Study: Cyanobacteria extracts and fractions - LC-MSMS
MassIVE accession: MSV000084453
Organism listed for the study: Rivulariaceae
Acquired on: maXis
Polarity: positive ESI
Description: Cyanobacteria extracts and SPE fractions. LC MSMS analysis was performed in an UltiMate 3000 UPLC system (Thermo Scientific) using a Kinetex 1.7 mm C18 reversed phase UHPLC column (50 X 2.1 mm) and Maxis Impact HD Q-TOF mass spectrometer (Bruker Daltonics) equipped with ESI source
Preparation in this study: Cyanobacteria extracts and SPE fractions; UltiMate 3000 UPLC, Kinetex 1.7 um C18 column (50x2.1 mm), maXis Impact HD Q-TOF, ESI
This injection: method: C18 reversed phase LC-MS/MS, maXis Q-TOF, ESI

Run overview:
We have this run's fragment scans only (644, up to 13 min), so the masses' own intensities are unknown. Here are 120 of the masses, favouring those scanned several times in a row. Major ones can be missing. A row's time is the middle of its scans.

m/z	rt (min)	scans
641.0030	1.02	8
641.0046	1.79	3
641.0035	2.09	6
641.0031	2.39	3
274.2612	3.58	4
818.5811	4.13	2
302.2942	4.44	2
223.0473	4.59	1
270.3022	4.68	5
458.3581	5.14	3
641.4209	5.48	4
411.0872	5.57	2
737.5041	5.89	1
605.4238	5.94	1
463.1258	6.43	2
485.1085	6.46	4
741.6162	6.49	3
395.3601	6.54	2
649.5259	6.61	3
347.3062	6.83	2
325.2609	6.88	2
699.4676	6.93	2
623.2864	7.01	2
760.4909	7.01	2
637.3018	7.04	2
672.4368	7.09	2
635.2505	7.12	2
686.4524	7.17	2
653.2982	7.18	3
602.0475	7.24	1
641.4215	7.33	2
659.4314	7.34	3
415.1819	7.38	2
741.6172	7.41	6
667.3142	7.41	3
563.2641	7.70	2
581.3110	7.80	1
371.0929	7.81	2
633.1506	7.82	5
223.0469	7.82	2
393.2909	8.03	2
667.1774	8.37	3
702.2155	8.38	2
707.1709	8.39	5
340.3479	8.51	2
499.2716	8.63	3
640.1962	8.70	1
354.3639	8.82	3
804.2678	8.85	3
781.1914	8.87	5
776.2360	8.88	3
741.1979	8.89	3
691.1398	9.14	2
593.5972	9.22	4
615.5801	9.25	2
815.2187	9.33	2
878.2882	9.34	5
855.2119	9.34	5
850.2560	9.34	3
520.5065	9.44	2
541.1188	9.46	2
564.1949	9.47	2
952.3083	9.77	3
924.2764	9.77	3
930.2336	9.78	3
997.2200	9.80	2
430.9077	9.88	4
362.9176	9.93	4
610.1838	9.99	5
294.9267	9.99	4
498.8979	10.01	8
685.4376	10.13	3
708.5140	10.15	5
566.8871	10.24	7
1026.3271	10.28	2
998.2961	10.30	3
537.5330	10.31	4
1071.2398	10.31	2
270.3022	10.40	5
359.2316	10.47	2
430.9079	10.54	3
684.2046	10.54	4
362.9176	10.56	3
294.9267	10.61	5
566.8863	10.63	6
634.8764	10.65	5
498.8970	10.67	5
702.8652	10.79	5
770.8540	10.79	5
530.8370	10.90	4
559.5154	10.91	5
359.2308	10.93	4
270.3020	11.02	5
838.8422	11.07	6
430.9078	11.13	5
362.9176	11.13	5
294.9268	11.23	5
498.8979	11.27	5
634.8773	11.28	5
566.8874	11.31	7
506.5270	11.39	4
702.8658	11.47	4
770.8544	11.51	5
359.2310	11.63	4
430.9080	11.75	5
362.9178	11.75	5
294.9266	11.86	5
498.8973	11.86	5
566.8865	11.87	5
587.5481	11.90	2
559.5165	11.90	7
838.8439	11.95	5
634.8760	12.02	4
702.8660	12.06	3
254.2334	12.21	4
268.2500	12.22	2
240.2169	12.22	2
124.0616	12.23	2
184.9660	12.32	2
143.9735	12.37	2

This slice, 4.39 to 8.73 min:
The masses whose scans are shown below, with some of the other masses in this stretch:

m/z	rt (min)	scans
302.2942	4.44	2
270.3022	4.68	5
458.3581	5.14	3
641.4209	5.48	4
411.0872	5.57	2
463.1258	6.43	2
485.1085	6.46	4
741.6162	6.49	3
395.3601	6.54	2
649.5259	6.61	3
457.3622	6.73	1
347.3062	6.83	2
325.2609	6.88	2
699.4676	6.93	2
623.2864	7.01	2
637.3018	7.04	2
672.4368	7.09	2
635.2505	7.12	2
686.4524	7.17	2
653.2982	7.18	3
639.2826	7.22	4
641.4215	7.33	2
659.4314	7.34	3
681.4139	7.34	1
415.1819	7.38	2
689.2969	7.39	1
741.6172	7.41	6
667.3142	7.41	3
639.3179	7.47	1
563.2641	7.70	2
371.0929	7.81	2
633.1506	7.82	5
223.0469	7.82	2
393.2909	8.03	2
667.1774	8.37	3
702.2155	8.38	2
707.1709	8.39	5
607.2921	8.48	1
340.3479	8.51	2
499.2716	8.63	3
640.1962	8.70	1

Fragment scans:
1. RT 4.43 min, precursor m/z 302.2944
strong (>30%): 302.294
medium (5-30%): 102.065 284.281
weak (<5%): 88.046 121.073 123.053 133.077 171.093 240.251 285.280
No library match. No formula scored well. Losses from the precursor: H2O to 284.281.

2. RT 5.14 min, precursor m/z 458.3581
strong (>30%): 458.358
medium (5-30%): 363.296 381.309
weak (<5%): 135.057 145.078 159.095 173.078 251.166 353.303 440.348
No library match. No formula scored well.

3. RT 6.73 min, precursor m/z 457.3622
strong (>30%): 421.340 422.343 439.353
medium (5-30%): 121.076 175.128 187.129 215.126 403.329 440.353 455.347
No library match. No formula scored well. Losses from the precursor: 2 H2O to 421.340, 3 H2O to 403.329.

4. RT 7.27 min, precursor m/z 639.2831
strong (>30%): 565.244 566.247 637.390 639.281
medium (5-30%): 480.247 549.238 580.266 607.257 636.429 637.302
Best ion formula, uncertain: C33H44NaO11+.

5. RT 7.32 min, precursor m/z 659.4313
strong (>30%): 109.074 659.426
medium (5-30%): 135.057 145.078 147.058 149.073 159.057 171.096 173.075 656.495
Best ion formula, uncertain: C42H59O6+. This ion alone may not settle the call. Much of the strong signal is not assigned to this ion.

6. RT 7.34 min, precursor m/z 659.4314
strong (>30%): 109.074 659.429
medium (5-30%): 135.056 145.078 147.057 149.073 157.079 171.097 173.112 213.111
The ion is C42H59O6+. This ion alone may not settle the call. Much of the strong signal is not assigned to this ion.

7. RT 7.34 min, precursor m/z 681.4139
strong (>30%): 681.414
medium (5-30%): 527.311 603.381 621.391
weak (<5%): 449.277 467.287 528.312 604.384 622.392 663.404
Likely Fucoxanthin, CC(=O)OC1CC(C)(C)C(=C=CC(C)=CC=CC(C)=CC=CC=C(C)C=CC=C(C)C(=O)CC23OC2(C)CC(O)CC3(C)C)C(C)(O)C1 or a close isomer (C42H58O6, [M+Na]+).
Possible structures for C42H58O6 [M+Na]+ (probability): 0.50 Fucoxanthin, CC(=O)OC1CC(C)(C)C(=C=CC(C)=CC=CC(C)=CC=CC=C(C)C=CC=C(C)C(=O)CC23OC2(C)CC(O)CC3(C)C)C(C)(O)C1 | 0.03 CC(=O)OC1CC(C)(C)C2(C=CC(C)=CC=CC(C)=CC=CC=C(C)C=CC=C(C)C(=O)CC34OC3(C)CC(O)CC4(C)C)OC2(C)C1 | 0.47 other
Peak assignments: m/z 663.404 C42H56NaO5+ (H2O lost) | m/z 621.391 C40H54NaO4+ (C2H4O2 lost)

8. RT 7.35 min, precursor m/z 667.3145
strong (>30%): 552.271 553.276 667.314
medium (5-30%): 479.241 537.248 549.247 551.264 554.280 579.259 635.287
Ion C38H43N4O7+, likely [M+H]+ of C38H42N4O7; structure open.
Peak assignments: m/z 667.314 C38H43N4O7+ precursor | m/z 635.287 C37H39N4O6+ (CH4O lost) | m/z 579.259 C34H35N4O5+ (C4H8O2 lost) | m/z 551.264 C33H35N4O4+ | m/z 549.247 C33H33N4O4+ | m/z 537.248 C32H33N4O4+

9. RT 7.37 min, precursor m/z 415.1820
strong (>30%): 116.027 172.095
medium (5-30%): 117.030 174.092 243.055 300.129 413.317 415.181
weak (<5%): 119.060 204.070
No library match. Candidate ion formulas, none certain: C21H27N4O3S+, score 0.11.

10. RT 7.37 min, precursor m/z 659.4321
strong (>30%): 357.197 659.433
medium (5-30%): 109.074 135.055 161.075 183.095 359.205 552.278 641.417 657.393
Comes out with scan 7, and the two masses fit one molecule, C42H58O6, as [M+Na]+ there and [M+H]+ here. The ion is then C42H59O6+.

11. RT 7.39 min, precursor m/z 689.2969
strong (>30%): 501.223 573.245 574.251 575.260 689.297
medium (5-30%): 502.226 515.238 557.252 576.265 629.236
Appears at about the same time as scan 8, and together they fit one molecule, C38H42N4O7, as [M+H]+ there and [M+Na]+ here. That would make the ion C38H42N4NaO7+.
Peak assignments: m/z 689.297 C38H42N4NaO7+ precursor | m/z 629.236 C35H34N4NaO6+ (C3H8O lost) | m/z 557.252 C33H34N4NaO3+

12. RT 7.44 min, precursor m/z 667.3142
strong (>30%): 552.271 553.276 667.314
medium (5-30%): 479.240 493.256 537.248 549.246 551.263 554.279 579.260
Ion C38H43N4O7+, likely [M+H]+ of C38H42N4O7; structure open.
Peak assignments: m/z 667.314 C38H43N4O7+ precursor | m/z 579.260 C34H35N4O5+ (C4H8O2 lost) | m/z 551.263 C33H35N4O4+ | m/z 537.248 C32H33N4O4+

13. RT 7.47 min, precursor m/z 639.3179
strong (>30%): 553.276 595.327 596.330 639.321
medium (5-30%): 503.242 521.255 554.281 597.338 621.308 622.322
Ion C37H43N4O6+, likely [M+H]+ of C37H42N4O6; structure open.
Peak assignments: m/z 639.321 C37H43N4O6+ precursor | m/z 621.308 C37H41N4O5+ (H2O lost) | m/z 595.327 C36H43N4O4+ (CO2 lost) | m/z 553.276 C33H37N4O4+ (C4H6O2 lost) | m/z 521.255 C32H33N4O3+

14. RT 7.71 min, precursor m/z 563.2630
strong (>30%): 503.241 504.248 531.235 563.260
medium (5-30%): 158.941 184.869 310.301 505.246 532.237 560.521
Best ion formula, uncertain: C31H40NaO8+.
Peak assignments: m/z 563.260 C31H40NaO8+ precursor | m/z 531.235 C30H36NaO7+ (CH4O lost) | m/z 503.241 C29H36NaO6+ (C2H4O2 lost)

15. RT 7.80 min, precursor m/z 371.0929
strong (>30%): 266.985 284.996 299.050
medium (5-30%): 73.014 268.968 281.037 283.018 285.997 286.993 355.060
Probably not a sample metabolite as such: iron adduct ion, FeC14H23N2O6+. A better scan would help confirm this.

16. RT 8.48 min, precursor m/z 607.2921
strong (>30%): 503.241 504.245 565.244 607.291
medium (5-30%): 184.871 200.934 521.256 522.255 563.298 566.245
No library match. Candidate ion formulas, none certain: C33H44NaO9+, score 0.13. Losses from the precursor: CO2 to 563.298.

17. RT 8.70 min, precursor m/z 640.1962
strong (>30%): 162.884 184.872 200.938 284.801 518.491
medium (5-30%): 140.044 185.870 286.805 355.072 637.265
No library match. No formula scored well.

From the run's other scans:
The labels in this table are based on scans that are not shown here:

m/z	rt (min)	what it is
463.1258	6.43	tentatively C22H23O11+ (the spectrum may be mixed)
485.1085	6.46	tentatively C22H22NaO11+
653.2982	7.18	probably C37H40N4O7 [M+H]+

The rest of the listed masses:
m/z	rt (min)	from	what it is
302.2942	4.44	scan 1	unlabelled
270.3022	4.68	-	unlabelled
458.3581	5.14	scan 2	unlabelled
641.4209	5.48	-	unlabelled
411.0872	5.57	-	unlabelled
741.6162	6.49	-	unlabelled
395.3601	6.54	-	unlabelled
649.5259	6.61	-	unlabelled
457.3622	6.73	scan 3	unlabelled
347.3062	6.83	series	probably an ethoxylated polymer, in a series with steps of C2H4O
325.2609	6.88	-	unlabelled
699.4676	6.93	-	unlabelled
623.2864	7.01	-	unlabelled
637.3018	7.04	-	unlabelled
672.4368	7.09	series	probably an ethoxylated polymer, in a series with steps of C2H4O
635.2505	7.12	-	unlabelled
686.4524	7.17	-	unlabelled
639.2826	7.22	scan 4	tentatively C33H44NaO11+
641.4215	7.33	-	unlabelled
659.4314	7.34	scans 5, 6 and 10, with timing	probably [M+H]+ of the molecule that gives 681.4139 (likely Fucoxanthin or an isomer)
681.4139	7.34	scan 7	likely Fucoxanthin or an isomer, C42H58O6 [M+Na]+
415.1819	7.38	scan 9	unlabelled
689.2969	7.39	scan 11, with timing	probably [M+Na]+ of the molecule that gives 667.3142 (C38H42N4O7)
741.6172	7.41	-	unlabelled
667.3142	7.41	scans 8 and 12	probably C38H42N4O7 [M+H]+
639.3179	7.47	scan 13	probably C37H42N4O6 [M+H]+
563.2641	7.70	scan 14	tentatively C31H40NaO8+
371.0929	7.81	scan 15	probably an iron adduct ion
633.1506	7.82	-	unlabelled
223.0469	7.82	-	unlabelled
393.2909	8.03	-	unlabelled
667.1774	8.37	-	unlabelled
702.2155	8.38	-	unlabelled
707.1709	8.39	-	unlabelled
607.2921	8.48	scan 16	unlabelled
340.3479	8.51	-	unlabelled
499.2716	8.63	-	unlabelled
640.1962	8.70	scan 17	unlabelled

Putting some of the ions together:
- At 7.34 min, 2 masses probably come from one molecule, likely Fucoxanthin or an isomer (C42H58O6): 681.4139 [M+Na]+ and 659.4314 [M+H]+.
- At 7.41 min, 2 masses probably come from one molecule, C38H42N4O7: 667.3142 [M+H]+ and 689.2969 [M+Na]+.